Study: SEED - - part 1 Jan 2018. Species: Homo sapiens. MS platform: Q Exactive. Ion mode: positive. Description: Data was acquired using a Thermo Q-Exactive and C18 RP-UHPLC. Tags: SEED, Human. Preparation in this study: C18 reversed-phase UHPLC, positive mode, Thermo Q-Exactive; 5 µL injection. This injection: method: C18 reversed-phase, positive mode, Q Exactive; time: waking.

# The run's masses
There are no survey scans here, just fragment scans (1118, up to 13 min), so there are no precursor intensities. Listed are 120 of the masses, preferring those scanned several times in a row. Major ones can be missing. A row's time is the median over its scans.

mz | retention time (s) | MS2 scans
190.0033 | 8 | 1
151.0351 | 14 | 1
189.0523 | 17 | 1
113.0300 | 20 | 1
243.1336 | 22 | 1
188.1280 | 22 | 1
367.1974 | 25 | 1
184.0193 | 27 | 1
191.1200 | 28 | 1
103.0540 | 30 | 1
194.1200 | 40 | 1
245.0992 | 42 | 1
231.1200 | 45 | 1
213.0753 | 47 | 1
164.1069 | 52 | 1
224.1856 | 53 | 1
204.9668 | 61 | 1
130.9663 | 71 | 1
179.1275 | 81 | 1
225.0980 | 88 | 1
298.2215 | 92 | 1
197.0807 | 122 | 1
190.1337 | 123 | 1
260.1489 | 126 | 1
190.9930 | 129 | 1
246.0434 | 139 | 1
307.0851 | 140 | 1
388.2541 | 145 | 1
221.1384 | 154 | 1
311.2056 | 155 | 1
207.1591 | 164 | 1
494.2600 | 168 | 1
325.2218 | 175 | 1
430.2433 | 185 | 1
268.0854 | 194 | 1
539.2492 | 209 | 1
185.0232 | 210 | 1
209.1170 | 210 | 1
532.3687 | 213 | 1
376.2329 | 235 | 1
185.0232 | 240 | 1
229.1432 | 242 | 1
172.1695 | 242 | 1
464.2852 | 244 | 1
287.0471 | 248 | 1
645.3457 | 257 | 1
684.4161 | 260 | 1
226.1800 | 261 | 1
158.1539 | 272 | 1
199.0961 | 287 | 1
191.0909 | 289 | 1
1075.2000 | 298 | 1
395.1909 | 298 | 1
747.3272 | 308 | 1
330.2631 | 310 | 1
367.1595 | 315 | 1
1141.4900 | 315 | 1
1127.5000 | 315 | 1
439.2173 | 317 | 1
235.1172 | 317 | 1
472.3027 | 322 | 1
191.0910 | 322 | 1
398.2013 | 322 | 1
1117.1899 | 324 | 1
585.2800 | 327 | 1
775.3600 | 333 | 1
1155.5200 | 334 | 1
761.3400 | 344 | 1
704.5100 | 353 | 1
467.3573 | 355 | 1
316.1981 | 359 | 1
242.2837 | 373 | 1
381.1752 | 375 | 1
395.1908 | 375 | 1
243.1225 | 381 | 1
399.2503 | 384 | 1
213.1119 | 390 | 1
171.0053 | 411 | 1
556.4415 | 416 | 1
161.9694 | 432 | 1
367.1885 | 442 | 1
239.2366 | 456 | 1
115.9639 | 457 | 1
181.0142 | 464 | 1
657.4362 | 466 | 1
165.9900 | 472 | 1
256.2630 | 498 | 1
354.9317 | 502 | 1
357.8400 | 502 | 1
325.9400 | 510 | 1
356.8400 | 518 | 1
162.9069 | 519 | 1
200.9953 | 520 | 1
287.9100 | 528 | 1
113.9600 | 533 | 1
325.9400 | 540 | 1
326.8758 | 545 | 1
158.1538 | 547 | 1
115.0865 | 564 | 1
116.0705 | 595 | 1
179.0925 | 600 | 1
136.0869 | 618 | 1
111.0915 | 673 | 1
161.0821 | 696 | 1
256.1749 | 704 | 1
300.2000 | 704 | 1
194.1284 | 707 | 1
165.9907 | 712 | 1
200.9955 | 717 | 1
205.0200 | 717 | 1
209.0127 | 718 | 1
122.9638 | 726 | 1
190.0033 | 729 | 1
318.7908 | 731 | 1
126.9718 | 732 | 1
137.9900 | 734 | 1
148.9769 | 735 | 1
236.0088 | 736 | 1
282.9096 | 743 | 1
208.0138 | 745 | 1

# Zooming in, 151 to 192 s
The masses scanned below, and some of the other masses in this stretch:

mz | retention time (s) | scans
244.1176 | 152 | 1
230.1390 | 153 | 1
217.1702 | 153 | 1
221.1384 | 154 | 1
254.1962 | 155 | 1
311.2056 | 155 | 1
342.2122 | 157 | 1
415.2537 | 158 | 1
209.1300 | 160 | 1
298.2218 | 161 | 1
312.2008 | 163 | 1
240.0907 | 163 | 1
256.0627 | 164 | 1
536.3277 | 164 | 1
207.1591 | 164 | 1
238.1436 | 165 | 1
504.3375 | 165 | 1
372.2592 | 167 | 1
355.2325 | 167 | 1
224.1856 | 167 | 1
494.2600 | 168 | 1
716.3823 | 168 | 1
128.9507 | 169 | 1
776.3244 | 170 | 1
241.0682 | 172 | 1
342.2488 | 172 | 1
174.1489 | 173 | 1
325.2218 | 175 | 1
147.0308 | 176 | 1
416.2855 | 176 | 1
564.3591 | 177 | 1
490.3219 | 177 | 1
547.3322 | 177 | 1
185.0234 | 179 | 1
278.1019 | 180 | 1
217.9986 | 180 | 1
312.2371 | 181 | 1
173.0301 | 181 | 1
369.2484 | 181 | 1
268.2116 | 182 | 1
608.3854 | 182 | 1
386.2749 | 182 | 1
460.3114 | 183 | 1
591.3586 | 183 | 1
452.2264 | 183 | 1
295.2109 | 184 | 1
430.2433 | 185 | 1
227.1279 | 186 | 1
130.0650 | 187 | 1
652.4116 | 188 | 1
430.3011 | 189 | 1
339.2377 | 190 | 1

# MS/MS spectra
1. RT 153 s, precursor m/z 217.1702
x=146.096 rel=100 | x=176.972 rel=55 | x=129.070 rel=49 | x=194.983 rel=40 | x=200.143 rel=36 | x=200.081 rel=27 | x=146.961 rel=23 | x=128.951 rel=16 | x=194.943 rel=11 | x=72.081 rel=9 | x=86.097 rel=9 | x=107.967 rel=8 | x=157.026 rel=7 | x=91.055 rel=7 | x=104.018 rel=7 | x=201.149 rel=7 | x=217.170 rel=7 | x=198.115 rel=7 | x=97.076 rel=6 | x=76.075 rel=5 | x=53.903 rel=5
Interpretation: Best ion formula, uncertain: C14H21N2+.
Peak assignments:
72.081: C4H10N+
86.097: C5H12N+
91.055: C7H7+
97.076: C5H9N2+
129.070: C10H9+
146.096: C10H12N+
200.143: C14H18N+
217.170: precursor

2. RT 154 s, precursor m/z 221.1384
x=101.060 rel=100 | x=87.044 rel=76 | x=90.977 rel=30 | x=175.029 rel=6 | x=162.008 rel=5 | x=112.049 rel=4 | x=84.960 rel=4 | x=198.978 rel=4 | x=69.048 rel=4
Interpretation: Best ion formula, uncertain: C10H21O5+.
Ranked candidates for C10H20O5 [M+H]+:
methyl 4-[2-(2-methoxyethoxy)ethoxy]butanoate, COCCOCCOCCCC(=O)OC, p=0.11
2-[2-(2-ethoxyethoxy)ethoxy]ethyl acetate, CCOCCOCCOCCOC(C)=O, p=0.05
not listed, p=0.84
Peak assignments:
87.044: C4H7O2+
101.060: C5H9O2+

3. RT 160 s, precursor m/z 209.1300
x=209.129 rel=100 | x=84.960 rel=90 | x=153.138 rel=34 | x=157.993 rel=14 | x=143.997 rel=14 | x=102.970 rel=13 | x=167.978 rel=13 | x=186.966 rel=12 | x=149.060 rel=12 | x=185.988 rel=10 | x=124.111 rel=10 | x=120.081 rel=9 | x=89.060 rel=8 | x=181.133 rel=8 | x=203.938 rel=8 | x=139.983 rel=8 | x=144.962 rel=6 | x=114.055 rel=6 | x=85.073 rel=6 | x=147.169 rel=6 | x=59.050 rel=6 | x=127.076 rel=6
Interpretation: Fragments with one fitting formula: 153.138 C9H17N2+, 127.076 C7H11O2+, 120.081 C8H10N+, 114.055 C5H8NO2+, 89.060 C4H9O2+, 59.050 C3H7O+. No confident formula. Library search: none.

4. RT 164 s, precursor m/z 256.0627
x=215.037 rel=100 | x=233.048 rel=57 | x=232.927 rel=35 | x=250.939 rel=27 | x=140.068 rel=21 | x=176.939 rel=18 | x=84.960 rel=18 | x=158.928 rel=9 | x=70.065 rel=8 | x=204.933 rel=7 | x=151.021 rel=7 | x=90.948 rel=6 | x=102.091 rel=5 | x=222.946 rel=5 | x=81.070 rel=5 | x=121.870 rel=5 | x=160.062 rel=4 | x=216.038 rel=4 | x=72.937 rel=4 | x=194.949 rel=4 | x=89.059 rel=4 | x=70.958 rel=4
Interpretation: Fragments with one fitting formula: 102.091 C5H12NO+, 70.065 C4H8N+. No confident formula. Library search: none.

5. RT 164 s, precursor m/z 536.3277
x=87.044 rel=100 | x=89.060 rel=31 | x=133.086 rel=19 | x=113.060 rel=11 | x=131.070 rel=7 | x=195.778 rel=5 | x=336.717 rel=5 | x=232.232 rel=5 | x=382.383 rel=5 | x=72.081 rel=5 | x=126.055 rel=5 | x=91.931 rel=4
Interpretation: Ion C22H50NO13+, likely [M+NH4]+ of C22H46O13; structure open.
Peak assignments:
87.044: C4H7O2+
89.060: C4H9O2+
113.060: C6H9O2+
131.070: C6H11O3+
133.086: C6H13O3+

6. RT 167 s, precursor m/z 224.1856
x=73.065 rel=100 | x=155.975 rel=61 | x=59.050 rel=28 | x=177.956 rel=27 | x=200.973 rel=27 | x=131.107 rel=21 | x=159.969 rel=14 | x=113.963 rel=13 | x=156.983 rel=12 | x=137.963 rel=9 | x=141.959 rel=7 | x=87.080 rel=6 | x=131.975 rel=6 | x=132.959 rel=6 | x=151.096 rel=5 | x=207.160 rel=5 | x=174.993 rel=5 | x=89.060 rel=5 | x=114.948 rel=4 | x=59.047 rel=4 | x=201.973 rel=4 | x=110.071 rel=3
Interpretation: Ion C10H26NO4+, likely [M+NH4]+ of C10H22O4; structure open. Some main peaks are unassigned, so the spectrum may be mixed.

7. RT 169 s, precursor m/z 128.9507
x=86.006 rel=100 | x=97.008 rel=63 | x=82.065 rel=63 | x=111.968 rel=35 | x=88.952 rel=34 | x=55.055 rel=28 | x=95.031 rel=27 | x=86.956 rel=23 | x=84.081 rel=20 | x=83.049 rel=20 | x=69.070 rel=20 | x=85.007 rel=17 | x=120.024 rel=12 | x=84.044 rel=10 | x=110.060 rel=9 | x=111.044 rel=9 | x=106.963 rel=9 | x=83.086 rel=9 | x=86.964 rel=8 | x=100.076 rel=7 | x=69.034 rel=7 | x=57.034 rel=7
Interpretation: No confident formula. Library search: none.

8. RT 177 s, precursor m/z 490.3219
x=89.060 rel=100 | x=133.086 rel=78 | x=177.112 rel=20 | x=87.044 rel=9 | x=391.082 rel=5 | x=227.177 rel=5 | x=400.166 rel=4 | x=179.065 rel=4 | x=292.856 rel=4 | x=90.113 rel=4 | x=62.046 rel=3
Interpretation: Ion C21H48NO11+, likely [M+NH4]+ of C21H44O11; structure open. Class: Organooxygen compounds.
Peak assignments:
87.044: C4H7O2+
89.060: C4H9O2+
133.086: C6H13O3+
177.112: C8H17O4+

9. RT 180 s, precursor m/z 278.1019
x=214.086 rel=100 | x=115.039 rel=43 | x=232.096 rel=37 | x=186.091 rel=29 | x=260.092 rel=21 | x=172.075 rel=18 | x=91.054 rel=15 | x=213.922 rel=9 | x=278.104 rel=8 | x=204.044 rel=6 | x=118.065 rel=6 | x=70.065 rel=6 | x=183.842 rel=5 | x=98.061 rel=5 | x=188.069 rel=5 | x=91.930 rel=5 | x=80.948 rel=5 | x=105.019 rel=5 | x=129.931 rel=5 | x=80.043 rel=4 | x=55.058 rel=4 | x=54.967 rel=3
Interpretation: Ion formula C14H16NO5+; adduct and structure open. Class: Carboxylic acids and derivatives.
Peak assignments:
70.065: C4H8N+
91.054: C7H7+
98.061: C5H8NO+
105.019: C3H5O4+
115.039: C5H7O3+
118.065: C8H8N+
172.075: C11H10NO+
186.091: C12H12NO+
214.086: C13H12NO2+
232.096: C13H14NO3+
260.092: C14H14NO4+
278.104: precursor

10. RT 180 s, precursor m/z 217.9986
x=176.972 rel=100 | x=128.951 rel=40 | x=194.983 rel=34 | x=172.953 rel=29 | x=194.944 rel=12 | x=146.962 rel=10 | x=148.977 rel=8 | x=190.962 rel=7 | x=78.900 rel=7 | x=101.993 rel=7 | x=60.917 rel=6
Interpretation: Likely inorganic or metal-containing ion.

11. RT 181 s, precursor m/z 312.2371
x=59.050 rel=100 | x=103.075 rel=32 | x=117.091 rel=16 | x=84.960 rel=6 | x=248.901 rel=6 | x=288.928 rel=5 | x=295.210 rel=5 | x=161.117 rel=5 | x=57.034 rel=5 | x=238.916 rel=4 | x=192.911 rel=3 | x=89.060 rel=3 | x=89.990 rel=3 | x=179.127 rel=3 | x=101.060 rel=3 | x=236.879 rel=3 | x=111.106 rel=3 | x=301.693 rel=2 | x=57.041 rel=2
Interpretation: Ion C14H34NO6+, likely [M+NH4]+ of C14H30O6; structure open. Class: Organooxygen compounds.
Ranked candidates for C14H30O6 [M+NH4]+:
COCCOCCCOCCCOCCOCCOC (in silico), p=0.20
not listed, p=0.80
Peak assignments:
57.034: C3H5O+
59.050: C3H7O+
103.075: C5H11O2+
117.091: C6H13O2+
161.117: C8H17O3+
295.210: C14H31O6+

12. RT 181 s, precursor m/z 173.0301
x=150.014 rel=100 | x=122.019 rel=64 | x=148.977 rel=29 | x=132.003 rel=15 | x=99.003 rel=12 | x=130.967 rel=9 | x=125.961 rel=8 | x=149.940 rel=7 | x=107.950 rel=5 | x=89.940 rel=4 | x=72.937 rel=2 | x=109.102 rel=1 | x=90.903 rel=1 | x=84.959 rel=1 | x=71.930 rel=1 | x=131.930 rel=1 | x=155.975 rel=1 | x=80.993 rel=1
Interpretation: Likely inorganic or metal-containing ion. A better scan would help confirm this.

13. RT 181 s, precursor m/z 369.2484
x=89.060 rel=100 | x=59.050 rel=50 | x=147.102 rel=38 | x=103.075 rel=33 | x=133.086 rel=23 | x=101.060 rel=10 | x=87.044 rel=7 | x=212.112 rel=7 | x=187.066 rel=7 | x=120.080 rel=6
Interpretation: Ion C17H37O8+, likely [M+H]+ of C17H36O8; structure open. Class: Organooxygen compounds.
Peak assignments:
59.050: C3H7O+
87.044: C4H7O2+
89.060: C4H9O2+
101.060: C5H9O2+
103.075: C5H11O2+
133.086: C6H13O3+
147.102: C7H15O3+

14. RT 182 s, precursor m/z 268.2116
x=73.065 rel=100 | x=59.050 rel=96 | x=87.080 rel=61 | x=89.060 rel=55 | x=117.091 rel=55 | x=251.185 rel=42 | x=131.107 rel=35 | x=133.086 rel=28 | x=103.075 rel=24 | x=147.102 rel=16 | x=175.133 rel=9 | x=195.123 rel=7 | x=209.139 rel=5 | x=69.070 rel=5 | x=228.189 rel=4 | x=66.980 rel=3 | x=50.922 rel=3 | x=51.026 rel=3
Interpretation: Ion C12H30NO5+, likely [M+NH4]+ of C12H26O5; structure open. Class: Organooxygen compounds.
Peak assignments:
59.050: C3H7O+
69.070: C5H9+
73.065: C4H9O+
87.080: C5H11O+
89.060: C4H9O2+
103.075: C5H11O2+
117.091: C6H13O2+
131.107: C7H15O2+
133.086: C6H13O3+
147.102: C7H15O3+
175.133: C9H19O3+
195.123: C8H19O5+
209.139: C9H21O5+
251.185: C12H27O5+

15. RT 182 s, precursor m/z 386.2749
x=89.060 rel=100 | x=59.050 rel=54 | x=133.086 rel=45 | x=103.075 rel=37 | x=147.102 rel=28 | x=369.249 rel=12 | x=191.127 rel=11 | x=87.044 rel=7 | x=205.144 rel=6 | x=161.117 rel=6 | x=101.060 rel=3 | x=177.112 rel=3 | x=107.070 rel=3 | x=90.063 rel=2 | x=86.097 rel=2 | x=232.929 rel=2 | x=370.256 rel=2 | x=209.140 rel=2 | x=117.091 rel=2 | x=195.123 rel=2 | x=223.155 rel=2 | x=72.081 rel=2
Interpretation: Appears at about the same time as scan 13, and the two masses fit one molecule, C17H36O8, as [M+H]+ there and [M+NH4]+ here. That would make the ion C17H40NO8+.
Peak assignments:
59.050: C3H7O+
87.044: C4H7O2+
89.060: C4H9O2+
103.075: C5H11O2+
133.086: C6H13O3+
147.102: C7H15O3+
161.117: C8H17O3+
191.127: C9H19O4+
205.144: C10H21O4+
369.249: C17H37O8+

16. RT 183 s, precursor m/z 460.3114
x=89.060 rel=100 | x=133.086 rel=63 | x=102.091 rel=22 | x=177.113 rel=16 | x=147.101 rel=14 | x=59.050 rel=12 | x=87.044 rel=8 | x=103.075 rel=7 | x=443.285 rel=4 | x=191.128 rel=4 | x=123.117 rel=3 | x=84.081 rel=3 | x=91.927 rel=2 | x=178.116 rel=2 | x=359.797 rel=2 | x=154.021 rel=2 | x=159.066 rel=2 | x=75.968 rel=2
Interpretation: Ion formula C20H46NO10+; adduct and structure open.
Peak assignments:
59.050: C3H7O+
87.044: C4H7O2+
89.060: C4H9O2+
103.075: C5H11O2+
133.086: C6H13O3+
147.101: C7H15O3+
177.113: C8H17O4+
443.285: C20H43O10+

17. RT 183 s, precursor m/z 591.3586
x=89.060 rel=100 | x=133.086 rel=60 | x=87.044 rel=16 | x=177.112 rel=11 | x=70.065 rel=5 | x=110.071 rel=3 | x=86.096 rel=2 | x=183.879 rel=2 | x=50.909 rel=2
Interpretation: Best structure, with high confidence: HO-PEG13-OH, OCCOCCOCCOCCOCCOCCOCCOCCOCCOCCOCCOCCOCCO (C26H54O14, [M+H]+).
Ranked candidates for C26H54O14 [M+H]+:
HO-PEG13-OH, OCCOCCOCCOCCOCCOCCOCCOCCOCCOCCOCCOCCOCCO, p=0.96
not listed, p=0.04
Peak assignments:
87.044: C4H7O2+
89.060: C4H9O2+ (piece *CCOCCO)
133.086: C6H13O3+ (piece *CCOCCOCCO)
177.112: C8H17O4+ (piece *CCOCCOCCOCCO)

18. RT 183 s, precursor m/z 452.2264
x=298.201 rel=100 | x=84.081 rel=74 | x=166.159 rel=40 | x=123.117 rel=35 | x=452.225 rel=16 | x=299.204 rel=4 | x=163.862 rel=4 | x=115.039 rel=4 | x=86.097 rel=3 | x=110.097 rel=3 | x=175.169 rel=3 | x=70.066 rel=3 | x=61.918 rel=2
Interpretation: [M+Na]+ of C21H35NO8; best candidate, uncertain: COC(=O)CCC(=O)OCCN1C(C)(C)CC(OC(=O)CCC(=O)OC)CC1(C)C.
Ranked candidates for C21H35NO8 [M+Na]+:
COC(=O)CCC(=O)OCCN1C(C)(C)CC(OC(=O)CCC(=O)OC)CC1(C)C, p=0.52
not listed, p=0.48
Peak assignments:
84.081: C5H10N+
123.117: C9H15+
166.159: C11H20N+
298.201: C16H28NO4+
452.225: precursor

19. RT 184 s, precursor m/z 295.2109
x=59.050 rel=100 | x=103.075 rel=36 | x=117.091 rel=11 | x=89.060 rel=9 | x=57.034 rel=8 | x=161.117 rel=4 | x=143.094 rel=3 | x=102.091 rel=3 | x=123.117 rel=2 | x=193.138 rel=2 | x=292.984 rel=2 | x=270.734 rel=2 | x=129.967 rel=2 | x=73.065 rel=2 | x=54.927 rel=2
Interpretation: Comes out with scan 11, and together they fit one molecule, C14H30O6, as [M+NH4]+ there and [M+H]+ here. So this ion is probably C14H31O6+.
Ranked candidates for C14H30O6 [M+H]+:
COCCOCCCOCCCOCCOCCOC (in silico), p=0.08
CC(O)COCC(C)OCCOC(C)COCC(C)O, p=0.06
CC(O)COC(C)COCCOCC(C)OCC(C)O, p=0.05
OCCCOCCCOCCCOCCOCCCO (in silico), p=0.03
not listed, p=0.78
Peak assignments:
57.034: C3H5O+
59.050: C3H7O+
89.060: C4H9O2+
103.075: C5H11O2+
117.091: C6H13O2+

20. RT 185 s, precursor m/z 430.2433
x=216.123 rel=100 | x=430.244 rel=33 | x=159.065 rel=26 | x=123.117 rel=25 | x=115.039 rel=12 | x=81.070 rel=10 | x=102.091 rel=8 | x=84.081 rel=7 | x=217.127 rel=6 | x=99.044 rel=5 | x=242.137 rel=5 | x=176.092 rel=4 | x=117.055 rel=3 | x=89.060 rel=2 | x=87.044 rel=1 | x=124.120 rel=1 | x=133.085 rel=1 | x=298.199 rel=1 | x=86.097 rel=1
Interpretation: Comes out with scan 18, and the two masses fit one molecule, C21H35NO8, as [M+Na]+ there and [M+H]+ here. [M+H]+ of C21H35NO8, probably COC(=O)CCC(=O)OCCN1C(C)(C)CC(OC(=O)CCC(=O)OC)CC1(C)C.
Ranked candidates for C21H35NO8 [M+H]+:
COC(=O)CCC(=O)OCCN1C(C)(C)CC(OC(=O)CCC(=O)OC)CC1(C)C, p=0.78
not listed, p=0.22
Peak assignments:
81.070: C6H9+
84.081: C5H10N+ tetrahydropyridinium (piperidine type)
99.044: C5H7O2+
102.091: C5H12NO+
115.039: C5H7O3+ (piece *C(=O)CCC(=O)OC)
123.117: C9H15+
159.065: C7H11O4+ (piece *CCOC(=O)CCC(=O)OC)
216.123: C10H18NO4+
430.244: precursor

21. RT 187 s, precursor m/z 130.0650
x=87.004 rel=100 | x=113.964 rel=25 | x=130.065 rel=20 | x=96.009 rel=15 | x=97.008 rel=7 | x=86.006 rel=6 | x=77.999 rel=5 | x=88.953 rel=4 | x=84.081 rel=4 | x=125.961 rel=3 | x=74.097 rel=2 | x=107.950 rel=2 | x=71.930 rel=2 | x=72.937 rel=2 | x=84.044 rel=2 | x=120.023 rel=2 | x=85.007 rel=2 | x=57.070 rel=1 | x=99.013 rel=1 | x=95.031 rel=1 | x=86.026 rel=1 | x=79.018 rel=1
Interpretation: Ion formula C9H8N+; adduct and structure open. Possibly formed in the source. Some main peaks are unassigned, so the spectrum may be mixed.

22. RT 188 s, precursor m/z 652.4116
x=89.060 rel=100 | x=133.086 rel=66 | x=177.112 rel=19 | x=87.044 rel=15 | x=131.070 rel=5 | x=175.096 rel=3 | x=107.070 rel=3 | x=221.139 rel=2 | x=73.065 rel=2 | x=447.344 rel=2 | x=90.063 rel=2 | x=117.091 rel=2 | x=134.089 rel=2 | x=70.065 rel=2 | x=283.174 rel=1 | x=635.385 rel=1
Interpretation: Tentative: HO-PEG14-OH (C28H58O15, [M+NH4]+), OCCOCCOCCOCCOCCOCCOCCOCCOCCOCCOCCOCCOCCOCCO, or a close isomer.
Peak assignments:
73.065: C4H9O+
87.044: C4H7O2+
89.060: C4H9O2+
117.091: C6H13O2+
131.070: C6H11O3+
133.086: C6H13O3+
175.096: C8H15O4+
177.112: C8H17O4+
221.139: C10H21O5+
635.385: C28H59O15+

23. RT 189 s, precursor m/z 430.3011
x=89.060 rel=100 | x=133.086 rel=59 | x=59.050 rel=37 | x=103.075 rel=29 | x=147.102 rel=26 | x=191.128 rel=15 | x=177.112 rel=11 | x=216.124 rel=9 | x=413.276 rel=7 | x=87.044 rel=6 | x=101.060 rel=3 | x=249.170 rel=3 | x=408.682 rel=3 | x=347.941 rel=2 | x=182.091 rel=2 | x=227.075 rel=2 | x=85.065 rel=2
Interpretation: Ion C19H44NO9+, likely [M+NH4]+ of C19H40O9; structure open. Class: Organooxygen compounds.
Peak assignments:
59.050: C3H7O+
87.044: C4H7O2+
89.060: C4H9O2+
103.075: C5H11O2+
133.086: C6H13O3+
147.102: C7H15O3+
177.112: C8H17O4+
191.128: C9H19O4+
216.124: C10H18NO4+
413.276: C19H41O9+

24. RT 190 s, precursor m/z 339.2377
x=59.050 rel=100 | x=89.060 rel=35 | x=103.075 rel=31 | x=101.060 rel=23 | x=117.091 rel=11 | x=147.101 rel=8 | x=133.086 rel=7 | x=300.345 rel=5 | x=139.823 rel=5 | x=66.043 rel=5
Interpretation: Ion C16H35O7+, likely [M+H]+ of C16H34O7; structure open. Class: Organooxygen compounds.
Peak assignments:
59.050: C3H7O+
89.060: C4H9O2+
101.060: C5H9O2+
103.075: C5H11O2+
117.091: C6H13O2+
133.086: C6H13O3+
147.101: C7H15O3+

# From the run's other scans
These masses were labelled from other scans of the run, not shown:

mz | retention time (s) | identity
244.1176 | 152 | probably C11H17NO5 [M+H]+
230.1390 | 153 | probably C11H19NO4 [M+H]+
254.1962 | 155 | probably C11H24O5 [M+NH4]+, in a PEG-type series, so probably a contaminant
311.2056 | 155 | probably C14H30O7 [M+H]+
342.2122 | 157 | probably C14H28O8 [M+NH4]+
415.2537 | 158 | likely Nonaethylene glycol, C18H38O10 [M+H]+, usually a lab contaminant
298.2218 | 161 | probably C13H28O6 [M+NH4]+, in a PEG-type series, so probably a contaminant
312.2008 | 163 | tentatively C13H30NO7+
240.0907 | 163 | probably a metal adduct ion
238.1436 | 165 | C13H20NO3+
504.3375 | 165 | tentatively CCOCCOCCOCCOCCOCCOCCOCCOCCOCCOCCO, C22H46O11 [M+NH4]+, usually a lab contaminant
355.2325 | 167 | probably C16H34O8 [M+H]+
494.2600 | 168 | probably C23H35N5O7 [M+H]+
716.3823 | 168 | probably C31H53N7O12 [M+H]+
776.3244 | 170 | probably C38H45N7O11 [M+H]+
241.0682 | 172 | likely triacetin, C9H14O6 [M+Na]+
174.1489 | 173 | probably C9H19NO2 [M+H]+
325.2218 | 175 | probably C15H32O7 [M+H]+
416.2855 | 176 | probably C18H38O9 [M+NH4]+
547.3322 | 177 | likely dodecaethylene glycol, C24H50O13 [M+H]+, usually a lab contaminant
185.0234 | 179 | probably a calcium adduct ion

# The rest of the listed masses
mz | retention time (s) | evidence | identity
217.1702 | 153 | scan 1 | tentatively C14H21N2+
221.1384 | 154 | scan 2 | tentatively C10H21O5+
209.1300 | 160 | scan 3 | unassigned
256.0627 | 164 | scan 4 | unassigned
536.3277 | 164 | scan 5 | probably C22H46O13 [M+NH4]+
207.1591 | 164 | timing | probably [M+H]+ of the molecule that gives 224.1856 (C10H22O4), in a PEG-type series, so probably a contaminant
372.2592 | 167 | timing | probably [M+NH4]+ of the molecule that gives 355.2325 (C16H34O8)
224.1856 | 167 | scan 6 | probably C10H22O4 [M+NH4]+ (the spectrum may be mixed), in a PEG-type series, so probably a contaminant
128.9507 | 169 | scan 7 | unassigned
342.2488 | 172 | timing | probably [M+NH4]+ of the molecule that gives 325.2218 (C15H32O7)
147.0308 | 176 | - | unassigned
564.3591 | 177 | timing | probably [M+NH4]+ of the molecule that gives 547.3322 (likely dodecaethylene glycol), usually a lab contaminant
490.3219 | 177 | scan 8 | probably C21H44O11 [M+NH4]+, in a PEG-type series, so probably a contaminant
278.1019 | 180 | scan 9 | C14H16NO5+
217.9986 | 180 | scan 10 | probably an inorganic or metal-containing ion
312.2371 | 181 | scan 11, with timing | probably [M+NH4]+ of the molecule that gives 295.2109 (C14H30O6)
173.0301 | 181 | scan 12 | probably an inorganic or metal-containing ion
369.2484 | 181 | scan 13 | probably C17H36O8 [M+H]+
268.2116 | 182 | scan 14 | probably C12H26O5 [M+NH4]+, in a PEG-type series, so probably a contaminant
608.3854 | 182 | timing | probably [M+NH4]+ of the molecule that gives 591.3586 (HO-PEG13-OH), usually a lab contaminant
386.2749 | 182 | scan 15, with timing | probably [M+NH4]+ of the molecule that gives 369.2484 (C17H36O8)
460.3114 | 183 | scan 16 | C20H46NO10+
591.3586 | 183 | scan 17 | HO-PEG13-OH, C26H54O14 [M+H]+, usually a lab contaminant
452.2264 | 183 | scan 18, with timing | probably [M+Na]+ of the molecule that gives 430.2433 (C21H35NO8), usually a lab contaminant
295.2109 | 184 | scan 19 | probably C14H30O6 [M+H]+
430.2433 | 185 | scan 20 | likely COC(=O)CCC(=O)OCCN1C(C)(C)CC(OC(=O)CCC(=O)OC)CC1(C)C, C21H35NO8 [M+H]+, usually a lab contaminant
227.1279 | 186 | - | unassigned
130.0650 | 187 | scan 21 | probably C9H8N+ (the spectrum may be mixed)
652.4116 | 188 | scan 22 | tentatively HO-PEG14-OH or an isomer, C28H58O15 [M+NH4]+, usually a lab contaminant
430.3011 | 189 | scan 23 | probably C19H40O9 [M+NH4]+, in a PEG-type series, so probably a contaminant
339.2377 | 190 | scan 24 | probably C16H34O7 [M+H]+

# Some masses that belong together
- At 167 s, 2 masses probably come from one molecule, C16H34O8: 355.2325 [M+H]+ and 372.2592 [M+NH4]+.
- At 167 s, 2 masses probably come from one molecule, C10H22O4, in a PEG-type series, so probably a contaminant: 224.1856 [M+NH4]+ and 207.1591 [M+H]+.
- At 175 s, 2 masses probably come from one molecule, C15H32O7: 325.2218 [M+H]+ and 342.2488 [M+NH4]+.
- At 177 s, 2 masses probably come from one molecule, likely dodecaethylene glycol (C24H50O13), usually a lab contaminant: 547.3322 [M+H]+ and 564.3591 [M+NH4]+.
- At 181 s, 2 masses probably come from one molecule, C17H36O8: 369.2484 [M+H]+ and 386.2749 [M+NH4]+.
- At 183 s, 2 masses probably come from one molecule, HO-PEG13-OH (C26H54O14), usually a lab contaminant: 591.3586 [M+H]+ and 608.3854 [M+NH4]+.
- At 184 s, 2 masses probably come from one molecule, C14H30O6: 295.2109 [M+H]+ and 312.2371 [M+NH4]+.
- At 185 s, 2 masses probably come from one molecule, likely COC(=O)CCC(=O)OCCN1C(C)(C)CC(OC(=O)CCC(=O)OC)CC1(C)C (C21H35NO8), usually a lab contaminant: 430.2433 [M+H]+ and 452.2264 [M+Na]+.